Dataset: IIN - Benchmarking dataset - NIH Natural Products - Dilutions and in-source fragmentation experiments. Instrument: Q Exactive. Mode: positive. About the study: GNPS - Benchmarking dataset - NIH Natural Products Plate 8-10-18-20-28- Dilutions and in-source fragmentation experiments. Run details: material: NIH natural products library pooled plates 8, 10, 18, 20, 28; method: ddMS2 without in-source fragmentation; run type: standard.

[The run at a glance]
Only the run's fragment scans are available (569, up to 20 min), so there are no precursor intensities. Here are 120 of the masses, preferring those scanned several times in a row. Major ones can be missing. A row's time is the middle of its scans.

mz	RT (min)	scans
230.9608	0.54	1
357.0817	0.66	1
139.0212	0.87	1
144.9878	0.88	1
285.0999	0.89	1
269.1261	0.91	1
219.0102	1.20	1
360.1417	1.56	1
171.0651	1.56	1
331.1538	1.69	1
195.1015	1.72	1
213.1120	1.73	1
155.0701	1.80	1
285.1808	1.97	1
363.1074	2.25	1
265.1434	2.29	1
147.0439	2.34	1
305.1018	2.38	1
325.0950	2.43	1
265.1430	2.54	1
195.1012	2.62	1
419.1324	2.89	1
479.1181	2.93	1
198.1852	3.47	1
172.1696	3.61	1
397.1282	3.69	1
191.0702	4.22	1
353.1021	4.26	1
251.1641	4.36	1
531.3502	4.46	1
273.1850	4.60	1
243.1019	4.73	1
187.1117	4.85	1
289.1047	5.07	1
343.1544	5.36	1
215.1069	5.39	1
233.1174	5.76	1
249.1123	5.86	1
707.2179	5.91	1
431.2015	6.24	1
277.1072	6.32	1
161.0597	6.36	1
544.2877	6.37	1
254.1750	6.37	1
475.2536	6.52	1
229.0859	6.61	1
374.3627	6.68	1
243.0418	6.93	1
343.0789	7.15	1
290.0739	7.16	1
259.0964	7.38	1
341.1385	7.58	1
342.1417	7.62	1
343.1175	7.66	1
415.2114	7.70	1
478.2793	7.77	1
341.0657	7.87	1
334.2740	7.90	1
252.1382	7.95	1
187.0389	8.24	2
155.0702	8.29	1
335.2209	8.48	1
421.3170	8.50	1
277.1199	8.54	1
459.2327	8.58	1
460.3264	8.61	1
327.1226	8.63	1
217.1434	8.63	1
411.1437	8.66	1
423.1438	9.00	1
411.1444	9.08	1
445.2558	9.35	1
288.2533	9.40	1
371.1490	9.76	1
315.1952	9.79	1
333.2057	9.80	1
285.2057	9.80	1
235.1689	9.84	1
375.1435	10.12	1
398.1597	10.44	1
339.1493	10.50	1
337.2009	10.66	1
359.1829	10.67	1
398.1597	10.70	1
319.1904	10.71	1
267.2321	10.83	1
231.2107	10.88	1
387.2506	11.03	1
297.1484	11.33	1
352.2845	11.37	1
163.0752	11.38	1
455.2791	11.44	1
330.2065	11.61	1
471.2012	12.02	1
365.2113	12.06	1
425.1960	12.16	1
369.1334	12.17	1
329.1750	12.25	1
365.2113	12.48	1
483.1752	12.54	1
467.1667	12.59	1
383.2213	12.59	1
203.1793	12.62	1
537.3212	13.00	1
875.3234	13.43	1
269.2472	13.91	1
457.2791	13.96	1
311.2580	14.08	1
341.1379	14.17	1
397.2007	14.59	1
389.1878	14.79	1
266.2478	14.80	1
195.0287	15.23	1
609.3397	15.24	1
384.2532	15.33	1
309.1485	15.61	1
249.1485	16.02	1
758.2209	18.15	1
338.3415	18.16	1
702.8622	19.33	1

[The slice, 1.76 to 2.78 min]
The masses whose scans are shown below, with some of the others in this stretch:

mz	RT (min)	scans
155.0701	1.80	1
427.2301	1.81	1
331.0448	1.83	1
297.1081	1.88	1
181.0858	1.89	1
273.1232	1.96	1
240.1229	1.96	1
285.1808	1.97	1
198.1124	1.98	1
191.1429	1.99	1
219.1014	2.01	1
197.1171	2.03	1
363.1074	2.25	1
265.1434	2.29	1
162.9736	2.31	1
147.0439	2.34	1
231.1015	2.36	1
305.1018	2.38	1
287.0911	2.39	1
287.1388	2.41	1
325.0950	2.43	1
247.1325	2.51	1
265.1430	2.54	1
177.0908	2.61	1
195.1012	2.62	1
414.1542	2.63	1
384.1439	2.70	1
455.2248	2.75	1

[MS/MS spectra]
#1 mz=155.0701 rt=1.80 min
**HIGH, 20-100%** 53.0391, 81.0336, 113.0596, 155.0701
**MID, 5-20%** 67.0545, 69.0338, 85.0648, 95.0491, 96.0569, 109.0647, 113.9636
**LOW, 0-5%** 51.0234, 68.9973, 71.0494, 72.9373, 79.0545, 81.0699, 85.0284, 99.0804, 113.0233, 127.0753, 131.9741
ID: Composition C8H11O3+; not identified further. (p = 0.99).
Assigned peaks:
53.0391 = C4H5+
67.0545 = C5H7+ (loss of C3H4O3)
69.0338 = C4H5O+ (loss of C4H6O2)
81.0336 = C5H5O+ (loss of C3H6O2)
85.0284 = C4H5O2+ (loss of C4H6O)
85.0648 = C5H9O+ (loss of C3H2O2)
95.0491 = C6H7O+ (loss of C2H4O2)
99.0804 = C6H11O+ (loss of C2O2)
109.0647 = C7H9O+ (loss of CH2O2)
113.0596 = C6H9O2+ (loss of C2H2O)
127.0753 = C7H11O2+ (loss of CO)
155.0701 = C8H11O3+ precursor

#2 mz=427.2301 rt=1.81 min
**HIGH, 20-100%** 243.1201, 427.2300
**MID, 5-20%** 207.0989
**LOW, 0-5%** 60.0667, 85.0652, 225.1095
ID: Composition C20H36NaO8+; not identified further. (p = 0.94).
Assigned peaks:
85.0652 = C5H9O+
207.0989 = C10H16NaO3+
225.1095 = C10H18NaO4+
243.1201 = C10H20NaO5+
427.2300 = C20H36NaO8+ precursor

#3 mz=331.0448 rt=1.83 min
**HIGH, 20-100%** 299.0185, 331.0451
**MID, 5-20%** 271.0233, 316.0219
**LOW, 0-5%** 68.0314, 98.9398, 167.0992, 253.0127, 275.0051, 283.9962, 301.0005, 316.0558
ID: Composition C16H11O8+; not identified further. (p = 0.99).
Assigned peaks:
316.0219 = C15H8O8+•
331.0451 = C16H11O8+ precursor

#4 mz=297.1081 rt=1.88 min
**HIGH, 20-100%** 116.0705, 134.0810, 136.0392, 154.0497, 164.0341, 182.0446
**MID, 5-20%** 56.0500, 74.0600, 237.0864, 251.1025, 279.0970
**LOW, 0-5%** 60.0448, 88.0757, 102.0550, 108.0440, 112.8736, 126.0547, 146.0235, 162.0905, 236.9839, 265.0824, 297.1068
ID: Formula C13H16N2O6, ion [M+H]+. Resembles methyl 2-[(3-formamido-2-hydroxybenzoyl)amino]-3-hydroxybutanoate (COC(=O)C(NC(=O)c1cccc(NC=O)c1O)C(C)O) but not peak for peak; possibly an isomer.
Assigned peaks:
74.0600 = C3H8NO+
102.0550 = C4H8NO2+
108.0440 = C6H6NO+
116.0705 = C5H10NO2+
126.0547 = C6H8NO2+
134.0810 = C5H12NO3+
136.0392 = C7H6NO2+
154.0497 = C7H8NO3+
164.0341 = C8H6NO3+
182.0446 = C8H8NO4+
237.0864 = C11H13N2O4+ (loss of C2H4O2)
251.1025 = C12H15N2O4+ (loss of CH2O2)
279.0970 = C13H15N2O5+ (loss of H2O)
297.1068 = C13H17N2O6+ precursor

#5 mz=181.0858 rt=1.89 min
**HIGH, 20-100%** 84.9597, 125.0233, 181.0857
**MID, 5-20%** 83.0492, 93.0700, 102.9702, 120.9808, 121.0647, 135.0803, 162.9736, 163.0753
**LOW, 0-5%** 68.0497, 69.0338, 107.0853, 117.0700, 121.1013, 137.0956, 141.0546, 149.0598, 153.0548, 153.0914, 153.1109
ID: Composition C10H13O3+; not identified further. (p = 1.00).
Ranked candidates for C10H12O3 [M+H]+:
CCC=Cc1cc(OC)cc(=O)o1 (in silico) (16%)
C=C(C)Cc1cc(OC)cc(=O)o1 (in silico) (3%)
something else (81%)
Assigned peaks:
69.0338 = C4H5O+
83.0492 = C5H7O+ (loss of C5H6O2)
93.0700 = C7H9+ (loss of C3H4O3)
107.0853 = C8H11+ (loss of C2H2O3)
117.0700 = C9H9+ (loss of CH2O2 + H2O)
121.0647 = C8H9O+ (loss of C2H4O2)
125.0233 = C6H5O3+ (loss of C4H8)
135.0803 = C9H11O+ (loss of CH2O2)
137.0956 = C9H13O+ (loss of CO2)
141.0546 = C7H9O3+ (loss of C3H4)
149.0598 = C9H9O2+ (loss of CH4O)
153.0548 = C8H9O3+ (loss of C2H4)
153.0914 = C9H13O2+ (loss of CO)
163.0753 = C10H11O2+ (loss of H2O)
181.0857 = C10H13O3+ precursor

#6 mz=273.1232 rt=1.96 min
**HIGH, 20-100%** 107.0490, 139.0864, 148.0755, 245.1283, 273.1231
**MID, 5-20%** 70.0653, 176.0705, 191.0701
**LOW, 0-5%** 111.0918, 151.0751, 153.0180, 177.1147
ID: 3-[(4-hydroxyphenyl)methylidene]-2-methyl-6,7,8,8a-tetrahydropyrrolo[1,2-a]pyrazine-1,4-dione, C15H16N2O3, [M+H]+, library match (level 2). SMILES CN1C(=O)C2CCCN2C(=O)C1=Cc1ccc(O)cc1 Isomers are not excluded.
Assigned peaks:
70.0653 = C4H8N+ pyrrolinium (proline/pyrrolidine immonium)
107.0490 = C7H7O+
111.0918 = C6H11N2+
139.0864 = C7H11N2O+
148.0755 = C9H10NO+
176.0705 = C10H10NO2+ (loss of C5H7NO)
191.0701 = C11H11O3+ (loss of C4H6N2)
245.1283 = C14H17N2O2+ (loss of CO)
273.1231 = C15H17N2O3+ precursor

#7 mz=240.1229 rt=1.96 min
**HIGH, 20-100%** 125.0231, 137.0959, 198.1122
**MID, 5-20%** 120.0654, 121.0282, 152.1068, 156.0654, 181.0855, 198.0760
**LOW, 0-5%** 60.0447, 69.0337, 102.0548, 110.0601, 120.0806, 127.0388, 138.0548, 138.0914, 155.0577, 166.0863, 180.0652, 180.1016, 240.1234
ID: Putatively N-[1-(4-methoxy-6-oxopyran-2-yl)-2-methylpropyl]acetamide (C12H17NO4, [M+H]+): COc1cc(C(NC(C)=O)C(C)C)oc(=O)c1. Class: Organoheterocyclic compounds / Pyrans.
Assigned peaks:
69.0337 = C4H5O+
110.0601 = C6H8NO+
120.0806 = C8H10N+
125.0231 = C6H5O3+
127.0388 = C6H7O3+
137.0959 = C9H13O+
138.0548 = C7H8NO2+
138.0914 = C8H12NO+
152.1068 = C9H14NO+ (loss of C3H4O3)
156.0654 = C7H10NO3+ (loss of C5H8O)
166.0863 = C9H12NO2+ (loss of C3H6O2)
180.0652 = C9H10NO3+ (loss of C3H8O)
180.1016 = C10H14NO2+ (loss of C2H4O2)
181.0855 = C10H13O3+ (loss of C2H5NO)
198.0760 = C9H12NO4+ (loss of C3H6)
198.1122 = C10H16NO3+ (loss of C2H2O)
240.1234 = C12H18NO4+ precursor

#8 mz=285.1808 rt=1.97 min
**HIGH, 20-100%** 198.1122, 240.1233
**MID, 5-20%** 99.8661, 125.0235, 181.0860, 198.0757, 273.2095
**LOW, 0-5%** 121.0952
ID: Ion formula probably C14H25N2O4+. (p = 0.70).
Assigned peaks:
125.0235 = C6H5O3+
181.0860 = C10H13O3+
198.0757 = C9H12NO4+ (loss of C5H13N)
198.1122 = C10H16NO3+ (loss of C4H9NO)
240.1233 = C12H18NO4+ (loss of C2H7N)

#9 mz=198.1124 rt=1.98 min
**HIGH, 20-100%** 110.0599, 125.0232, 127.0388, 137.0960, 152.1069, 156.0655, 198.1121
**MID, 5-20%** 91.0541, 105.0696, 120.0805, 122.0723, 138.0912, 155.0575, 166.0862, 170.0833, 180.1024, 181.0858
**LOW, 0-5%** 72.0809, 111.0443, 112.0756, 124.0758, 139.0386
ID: Composition C10H16NO3+; not identified further. (p = 1.00). Likely class: Pyrans. May be an in-source fragment.
Assigned peaks:
91.0541 = C7H7+
105.0696 = C8H9+ (loss of C2H7NO3)
110.0599 = C6H8NO+ (loss of C4H8O2)
120.0805 = C8H10N+ (loss of C2H6O3)
124.0758 = C7H10NO+ (loss of C3H6O2)
125.0232 = C6H5O3+ (loss of C4H11N)
127.0388 = C6H7O3+ (loss of C4H9N)
137.0960 = C9H13O+ (loss of CH3NO2)
138.0912 = C8H12NO+ (loss of C2H4O2)
152.1069 = C9H14NO+ (loss of CH2O2)
156.0655 = C7H10NO3+ (loss of C3H6)
166.0862 = C9H12NO2+ (loss of CH4O)
180.1024 = C10H14NO2+ (loss of H2O)
181.0858 = C10H13O3+ (loss of NH3)
198.1121 = C10H16NO3+ precursor

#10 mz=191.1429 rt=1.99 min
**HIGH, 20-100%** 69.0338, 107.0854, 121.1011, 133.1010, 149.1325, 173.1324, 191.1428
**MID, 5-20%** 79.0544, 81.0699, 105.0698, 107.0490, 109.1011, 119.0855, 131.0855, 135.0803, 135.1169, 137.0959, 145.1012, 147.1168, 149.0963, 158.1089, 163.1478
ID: Composition C13H19O+; not identified further. (p = 1.00).
Assigned peaks:
69.0338 = C4H5O+
79.0544 = C6H7+
81.0699 = C6H9+
105.0698 = C8H9+ (loss of C5H10O)
107.0490 = C7H7O+ (loss of C6H12)
107.0854 = C8H11+ (loss of C5H8O)
109.1011 = C8H13+ (loss of C5H6O)
119.0855 = C9H11+ (loss of C4H8O)
121.1011 = C9H13+ (loss of C4H6O)
131.0855 = C10H11+ (loss of C3H8O)
133.1010 = C10H13+ (loss of C3H6O)
135.0803 = C9H11O+ (loss of C4H8)
135.1169 = C10H15+ (loss of C3H4O)
137.0959 = C9H13O+ (loss of C4H6)
145.1012 = C11H13+ (loss of C2H6O)
147.1168 = C11H15+ (loss of C2H4O)
149.0963 = C10H13O+ (loss of C3H6)
149.1325 = C11H17+ (loss of C2H2O)
163.1478 = C12H19+ (loss of CO)
173.1324 = C13H17+ (loss of H2O)
191.1428 = C13H19O+ precursor

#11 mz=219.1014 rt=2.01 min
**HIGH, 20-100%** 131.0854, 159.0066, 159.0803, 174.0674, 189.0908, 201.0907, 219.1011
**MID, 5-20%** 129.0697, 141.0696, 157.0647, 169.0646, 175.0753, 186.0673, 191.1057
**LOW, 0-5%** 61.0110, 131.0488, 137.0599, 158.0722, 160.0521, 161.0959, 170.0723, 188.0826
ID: Composition C13H15O3+; not identified further. (p = 1.00).
Assigned peaks:
129.0697 = C10H9+ (loss of C3H6O3)
131.0854 = C10H11+ (loss of C3H4O3)
141.0696 = C11H9+ (loss of C2H6O3)
157.0647 = C11H9O+ (loss of C2H6O2)
159.0803 = C11H11O+ (loss of C2H4O2)
169.0646 = C12H9O+
174.0674 = C11H10O2+•
175.0753 = C11H11O2+ (loss of C2H4O)
186.0673 = C12H10O2+•
189.0908 = C12H13O2+ (loss of CH2O)
191.1057 = C12H15O2+ (loss of CO)
201.0907 = C13H13O2+ (loss of H2O)
219.1011 = C13H15O3+ precursor

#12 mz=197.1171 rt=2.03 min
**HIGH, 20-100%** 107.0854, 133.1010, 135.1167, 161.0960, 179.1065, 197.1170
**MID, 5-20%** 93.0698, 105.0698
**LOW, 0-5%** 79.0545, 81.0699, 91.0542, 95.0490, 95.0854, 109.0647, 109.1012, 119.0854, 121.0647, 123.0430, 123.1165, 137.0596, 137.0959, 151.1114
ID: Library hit: Loliolide; C11H16O3; [M+H]+; CC1(C)CC(O)CC2(C)OC(=O)C=C12. (Organoheterocyclic compounds > Benzofurans).
Assigned peaks:
79.0545 = C6H7+
81.0699 = C6H9+
91.0542 = C7H7+
93.0698 = C7H9+
95.0490 = C6H7O+
95.0854 = C7H11+
105.0698 = C8H9+ (loss of C3H8O3)
107.0854 = C8H11+ (loss of C3H6O3)
109.0647 = C7H9O+ (loss of C4H8O2)
109.1012 = C8H13+ (loss of C3H4O3)
119.0854 = C9H11+ (loss of C2H6O3)
121.0647 = C8H9O+ (loss of C3H8O2)
123.0430 = C7H7O2+ (loss of C4H10O)
123.1165 = C9H15+ (loss of C2H2O3)
133.1010 = C10H13+ (loss of CH2O2 + H2O)
135.1167 = C10H15+ (loss of CH2O3)
137.0596 = C8H9O2+ (loss of C3H8O)
137.0959 = C9H13O+ (loss of C2H4O2)
151.1114 = C10H15O+ (loss of CH2O2)
161.0960 = C11H13O+ (loss of 2 H2O)
179.1065 = C11H15O2+ (loss of H2O)
197.1170 = C11H17O3+ precursor

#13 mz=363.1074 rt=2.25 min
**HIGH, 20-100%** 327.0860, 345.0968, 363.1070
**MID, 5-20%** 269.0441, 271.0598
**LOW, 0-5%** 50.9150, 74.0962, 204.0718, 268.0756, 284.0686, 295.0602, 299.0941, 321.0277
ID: Putatively Secosterigmatocystin (C18H18O8, [M+H]+): COc1cc(O)c(C(CO)C(O)CO)c2oc3cccc(O)c3c(=O)c12.
Assigned peaks:
269.0441 = C15H9O5+
271.0598 = C15H11O5+ (loss of C3H8O3)
295.0602 = C17H11O5+
327.0860 = C18H15O6+ (loss of 2 H2O)
345.0968 = C18H17O7+ (loss of H2O)
363.1070 = C18H19O8+ precursor

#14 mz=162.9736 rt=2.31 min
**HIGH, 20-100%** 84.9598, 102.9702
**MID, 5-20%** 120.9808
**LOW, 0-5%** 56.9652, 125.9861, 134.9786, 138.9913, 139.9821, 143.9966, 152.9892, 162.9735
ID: Reads as inorganic or metal-containing ion. (p = 0.80)

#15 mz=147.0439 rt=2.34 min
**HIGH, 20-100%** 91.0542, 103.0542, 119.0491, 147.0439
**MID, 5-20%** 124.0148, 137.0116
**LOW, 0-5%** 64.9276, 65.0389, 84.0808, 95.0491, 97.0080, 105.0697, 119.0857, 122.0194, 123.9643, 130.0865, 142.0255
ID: Composition C9H7O2+; not identified further. (p = 1.00).
Assigned peaks:
91.0542 = C7H7+ (loss of C2O2)
103.0542 = C8H7+ (loss of CO2)
119.0491 = C8H7O+ (loss of CO)
147.0439 = C9H7O2+ precursor

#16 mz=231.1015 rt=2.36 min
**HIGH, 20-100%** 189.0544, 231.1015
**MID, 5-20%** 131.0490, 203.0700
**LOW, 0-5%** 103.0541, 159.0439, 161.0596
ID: Composition C14H15O3+; not identified further. (p = 1.00).
Assigned peaks:
131.0490 = C9H7O+
189.0544 = C11H9O3+ (loss of C3H6)
203.0700 = C12H11O3+ (loss of C2H4)
231.1015 = C14H15O3+ precursor

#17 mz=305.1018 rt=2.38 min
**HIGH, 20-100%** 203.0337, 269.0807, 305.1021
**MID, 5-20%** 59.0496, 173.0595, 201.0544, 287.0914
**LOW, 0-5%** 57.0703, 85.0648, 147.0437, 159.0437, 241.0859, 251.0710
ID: C16H17O6+; most likely C16H16O6 as [M+H]+. No structure assigned. (p = 1.00).
Ranked candidates for C16H16O6 [M+H]+:
Oxypeucedanin, CC(C)(O)C(O)COc1c2ccoc2cc2oc(=O)ccc12 (16%)
Heraclenol, CC(C)(O)C(O)COc1c2occc2cc2ccc(=O)oc12 (4%)
something else (80%)
Assigned peaks:
59.0496 = C3H7O+
173.0595 = C11H9O2+
201.0544 = C12H9O3+
203.0337 = C11H7O4+
269.0807 = C16H13O4+ (loss of 2 H2O)
287.0914 = C16H15O5+ (loss of H2O)
305.1021 = C16H17O6+ precursor

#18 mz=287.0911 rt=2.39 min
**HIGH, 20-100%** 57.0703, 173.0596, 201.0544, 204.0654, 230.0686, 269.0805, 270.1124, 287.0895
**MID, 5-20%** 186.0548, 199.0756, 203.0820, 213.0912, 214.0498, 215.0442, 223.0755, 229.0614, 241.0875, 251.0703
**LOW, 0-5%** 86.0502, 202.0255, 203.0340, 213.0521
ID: Appears at about the same time as scan 17, and together they fit one molecule, C16H16O6, as [M+H]+ there and [M+H-H2O]+ here. That would make the ion C16H15O5+.
Ranked candidates for C16H14O5 [M+H]+:
Phyllodulcin, COc1ccc(C2Cc3cccc(O)c3C(=O)O2)cc1O (32%)
something else (68%)
Assigned peaks:
57.0703 = C4H9+
173.0596 = C11H9O2+
199.0756 = C13H11O2+ (loss of C3H4O3)
201.0544 = C12H9O3+ (loss of C4H6O2)
213.0912 = C14H13O2+ (loss of C2H2O3)
223.0755 = C15H11O2+ (loss of CH2O2 + H2O)
251.0703 = C16H11O3+ (loss of 2 H2O)
269.0805 = C16H13O4+ (loss of H2O)
287.0895 = C16H15O5+ precursor

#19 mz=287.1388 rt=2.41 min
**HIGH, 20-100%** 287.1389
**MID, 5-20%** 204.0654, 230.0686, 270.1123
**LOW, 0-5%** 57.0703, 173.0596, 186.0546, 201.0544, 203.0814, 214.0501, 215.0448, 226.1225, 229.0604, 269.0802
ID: Composition C16H19N2O3+; not identified further. (p = 0.95).
Assigned peaks:
57.0703 = C4H9+
173.0596 = C11H9O2+
186.0546 = C11H8NO2+
201.0544 = C12H9O3+ (loss of C4H10N2)
203.0814 = C11H11N2O2+ (loss of C5H8O)
204.0654 = C11H10NO3+ (loss of C5H9N)
214.0501 = C12H8NO3+ (loss of C4H11N)
215.0448 = C11H7N2O3+ (loss of C5H12)
229.0604 = C12H9N2O3+ (loss of C4H10)
230.0686 = C12H10N2O3+•
270.1123 = C16H16NO3+ (loss of NH3)
287.1389 = C16H19N2O3+ precursor

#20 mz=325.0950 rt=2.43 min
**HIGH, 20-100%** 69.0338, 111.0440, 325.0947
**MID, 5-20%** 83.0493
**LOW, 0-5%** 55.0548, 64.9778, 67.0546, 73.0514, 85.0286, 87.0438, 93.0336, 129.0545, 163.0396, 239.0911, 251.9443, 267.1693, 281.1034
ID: Composition C16H18KN2O3+; not identified further. This ion alone may not settle the call. (p = 0.91).
Assigned peaks:
69.0338 = C4H5O+
83.0493 = C5H7O+
111.0440 = C6H7O2+
325.0947 = C16H18KN2O3+ precursor

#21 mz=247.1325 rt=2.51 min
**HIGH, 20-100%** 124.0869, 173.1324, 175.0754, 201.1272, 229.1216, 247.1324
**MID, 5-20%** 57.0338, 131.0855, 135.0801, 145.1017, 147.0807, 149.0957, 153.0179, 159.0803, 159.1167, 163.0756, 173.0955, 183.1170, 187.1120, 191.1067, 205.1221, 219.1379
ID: Composition C15H19O3+; not identified further. (p = 1.00).
Assigned peaks:
57.0338 = C3H5O+
131.0855 = C10H11+
135.0801 = C9H11O+
145.1017 = C11H13+
147.0807 = C10H11O+
149.0957 = C10H13O+ (loss of C5H6O2)
159.0803 = C11H11O+ (loss of C4H8O2)
159.1167 = C12H15+ (loss of C3H4O3)
163.0756 = C10H11O2+ (loss of C5H8O)
173.0955 = C12H13O+ (loss of C3H6O2)
173.1324 = C13H17+ (loss of C2H2O3)
175.0754 = C11H11O2+ (loss of C4H8O)
183.1170 = C14H15+ (loss of CH2O2 + H2O)
187.1120 = C13H15O+ (loss of C2H4O2)
191.1067 = C12H15O2+ (loss of C3H4O)
201.1272 = C14H17O+ (loss of CH2O2)
205.1221 = C13H17O2+ (loss of C2H2O)
219.1379 = C14H19O2+ (loss of CO)
229.1216 = C15H17O2+ (loss of H2O)
247.1324 = C15H19O3+ precursor

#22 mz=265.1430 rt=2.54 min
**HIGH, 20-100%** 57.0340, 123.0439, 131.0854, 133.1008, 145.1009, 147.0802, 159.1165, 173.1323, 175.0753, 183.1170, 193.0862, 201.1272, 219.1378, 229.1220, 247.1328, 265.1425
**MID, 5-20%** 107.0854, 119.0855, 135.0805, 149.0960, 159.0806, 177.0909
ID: Composition C15H21O4+; not identified further. (p = 1.00). Likely class: Prenol lipids.
Assigned peaks:
57.0340 = C3H5O+
107.0854 = C8H11+
119.0855 = C9H11+
123.0439 = C7H7O2+
131.0854 = C10H11+
133.1008 = C10H13+
135.0805 = C9H11O+
145.1009 = C11H13+
147.0802 = C10H11O+
149.0960 = C10H13O+
159.0806 = C11H11O+
159.1165 = C12H15+
173.1323 = C13H17+ (loss of C2H4O4)
175.0753 = C11H11O2+ (loss of C4H10O2)
177.0909 = C11H13O2+ (loss of C4H8O2)
183.1170 = C14H15+
193.0862 = C11H13O3+ (loss of C4H8O)
201.1272 = C14H17O+ (loss of CH2O2 + H2O)
219.1378 = C14H19O2+ (loss of CH2O2)
229.1220 = C15H17O2+ (loss of 2 H2O)
247.1328 = C15H19O3+ (loss of H2O)
265.1425 = C15H21O4+ precursor

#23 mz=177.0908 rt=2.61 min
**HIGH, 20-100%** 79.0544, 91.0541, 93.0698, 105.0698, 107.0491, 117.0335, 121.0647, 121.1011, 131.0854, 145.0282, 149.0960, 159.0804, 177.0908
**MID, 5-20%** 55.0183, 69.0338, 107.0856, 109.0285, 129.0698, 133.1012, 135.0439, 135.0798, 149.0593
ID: Composition C11H13O2+; not identified further. (p = 1.00).
Assigned peaks:
55.0183 = C3H3O+
69.0338 = C4H5O+
79.0544 = C6H7+ (loss of C5H6O2)
91.0541 = C7H7+ (loss of C4H6O2)
93.0698 = C7H9+ (loss of C4H4O2)
105.0698 = C8H9+ (loss of C3H4O2)
107.0491 = C7H7O+ (loss of C4H6O)
107.0856 = C8H11+ (loss of C3H2O2)
109.0285 = C6H5O2+ (loss of C5H8)
117.0335 = C8H5O+ (loss of C3H8O)
121.0647 = C8H9O+ (loss of C3H4O)
121.1011 = C9H13+ (loss of C2O2)
129.0698 = C10H9+ (loss of CH4O2)
131.0854 = C10H11+ (loss of CH2O2)
133.1012 = C10H13+ (loss of CO2)
135.0439 = C8H7O2+ (loss of C3H6)
135.0798 = C9H11O+ (loss of C2H2O)
149.0593 = C9H9O2+ (loss of C2H4)
149.0960 = C10H13O+ (loss of CO)
159.0804 = C11H11O+ (loss of H2O)
177.0908 = C11H13O2+ precursor

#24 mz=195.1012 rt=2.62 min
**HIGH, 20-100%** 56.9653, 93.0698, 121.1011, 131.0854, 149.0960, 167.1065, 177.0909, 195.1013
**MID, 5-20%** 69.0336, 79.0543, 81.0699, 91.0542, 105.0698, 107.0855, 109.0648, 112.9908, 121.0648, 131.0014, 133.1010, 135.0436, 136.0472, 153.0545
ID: Composition C11H15O3+; not identified further. (p = 1.00).
Assigned peaks:
69.0336 = C4H5O+
79.0543 = C6H7+
81.0699 = C6H9+
91.0542 = C7H7+
93.0698 = C7H9+
105.0698 = C8H9+ (loss of C3H6O3)
107.0855 = C8H11+ (loss of C3H4O3)
109.0648 = C7H9O+ (loss of C4H6O2)
121.0648 = C8H9O+ (loss of C3H6O2)
121.1011 = C9H13+ (loss of C2H2O3)
131.0854 = C10H11+ (loss of CH2O2 + H2O)
133.1010 = C10H13+ (loss of CH2O3)
135.0436 = C8H7O2+ (loss of C3H8O)
149.0960 = C10H13O+ (loss of CH2O2)
153.0545 = C8H9O3+ (loss of C3H6)
167.1065 = C10H15O2+ (loss of CO)
177.0909 = C11H13O2+ (loss of H2O)
195.1013 = C11H15O3+ precursor

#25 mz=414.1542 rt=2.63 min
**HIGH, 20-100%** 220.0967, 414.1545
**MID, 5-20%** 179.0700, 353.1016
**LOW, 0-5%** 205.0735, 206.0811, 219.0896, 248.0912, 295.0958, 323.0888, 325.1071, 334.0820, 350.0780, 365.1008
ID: [M+H]+ of Noscapine (C22H23NO7); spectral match. COc1ccc2c(c1OC)C(=O)OC2C1c2c(cc3c(c2OC)OCO3)CCN1C. Class: Alkaloids and derivatives / Phthalide isoquinolines.
Assigned peaks:
179.0700 = C10H11O3+
206.0811 = C11H12NO3+
220.0967 = C12H14NO3+
248.0912 = C13H14NO4+
295.0958 = C18H15O4+
325.1071 = C19H17O5+ (loss of C3H7NO2)
353.1016 = C20H17O6+ (loss of C2H7NO)
365.1008 = C21H17O6+
414.1545 = C22H24NO7+ precursor

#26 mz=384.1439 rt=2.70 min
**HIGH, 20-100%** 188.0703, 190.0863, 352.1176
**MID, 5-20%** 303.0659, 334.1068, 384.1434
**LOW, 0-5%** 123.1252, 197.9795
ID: Tentatively Rhoeadine, COC1OC2c3cc4c(cc3CCN(C)C2c2ccc3c(c21)OCO3)OCO4 (C21H21NO6, [M+H]+). (p = 0.64). Likely class: Amaryllidaceae alkaloids.
Ranked candidates for C21H21NO6 [M+H]+:
Rhoeadine, COC1OC2c3cc4c(cc3CCN(C)C2c2ccc3c(c21)OCO3)OCO4 (64%)
COC1OC(C2c3cc4c(cc3CCN2C)OCO4)c2ccc3c(c21)OCO3 (19%)
something else (17%)
Assigned peaks:
188.0703 = C11H10NO2+
190.0863 = C11H12NO2+
303.0659 = C19H11O4+
334.1068 = C20H16NO4+
352.1176 = C20H18NO5+ (loss of CH4O)
384.1434 = C21H22NO6+ precursor

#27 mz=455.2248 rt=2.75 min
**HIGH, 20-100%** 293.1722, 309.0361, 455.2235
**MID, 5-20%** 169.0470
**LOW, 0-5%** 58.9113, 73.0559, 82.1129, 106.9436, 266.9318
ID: Ion formula probably C21H36NaO9+. (p = 0.69).
Assigned peaks:
169.0470 = C6H10NaO4+
293.1722 = C15H26NaO4+
455.2235 = C21H36NaO9+ precursor

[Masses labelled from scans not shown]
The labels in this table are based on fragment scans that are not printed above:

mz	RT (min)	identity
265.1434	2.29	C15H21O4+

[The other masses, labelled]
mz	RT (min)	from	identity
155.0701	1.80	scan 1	C8H11O3+
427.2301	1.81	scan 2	C20H36NaO8+
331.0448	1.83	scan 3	C16H11O8+
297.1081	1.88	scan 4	tentatively methyl 2-[(3-formamido-2-hydroxybenzoyl)amino]-3-hydroxybutanoate or an isomer, C13H16N2O6 [M+H]+
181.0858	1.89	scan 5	C10H13O3+
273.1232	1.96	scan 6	putatively 3-[(4-hydroxyphenyl)methylidene]-2-methyl-6,7,8,8a-tetrahydropyrrolo[1,2-a]pyrazine-1,4-dione, C15H16N2O3 [M+H]+
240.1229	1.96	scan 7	putatively N-[1-(4-methoxy-6-oxopyran-2-yl)-2-methylpropyl]acetamide, C12H17NO4 [M+H]+
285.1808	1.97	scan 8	tentatively C14H25N2O4+
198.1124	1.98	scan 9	C10H16NO3+
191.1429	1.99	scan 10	C13H19O+
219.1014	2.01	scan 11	C13H15O3+
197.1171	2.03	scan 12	putatively Loliolide, C11H16O3 [M+H]+
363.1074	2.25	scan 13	putatively Secosterigmatocystin, C18H18O8 [M+H]+
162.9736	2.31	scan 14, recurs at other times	probably an inorganic or metal-containing ion (perhaps background, or a peak's tail)
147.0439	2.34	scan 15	C9H7O2+
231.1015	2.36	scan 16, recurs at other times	C14H15O3+ (perhaps background, or a peak's tail)
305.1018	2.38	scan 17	probably C16H16O6 [M+H]+
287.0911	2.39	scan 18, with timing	probably [M+H-H2O]+ of the molecule that gives 305.1018 (C16H16O6)
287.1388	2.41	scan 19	C16H19N2O3+
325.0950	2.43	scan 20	probably C16H18KN2O3+
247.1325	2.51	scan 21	C15H19O3+
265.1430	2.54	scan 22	C15H21O4+
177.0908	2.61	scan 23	C11H13O2+
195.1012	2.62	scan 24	C11H15O3+
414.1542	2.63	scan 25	putatively Noscapine, C22H23NO7 [M+H]+
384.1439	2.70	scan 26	tentatively Rhoeadine, C21H21NO6 [M+H]+
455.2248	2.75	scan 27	tentatively C21H36NaO9+

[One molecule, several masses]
- At 2.38 min, 2 masses probably come from one molecule, C16H16O6: 305.1018 [M+H]+ and 287.0911 [M+H-H2O]+.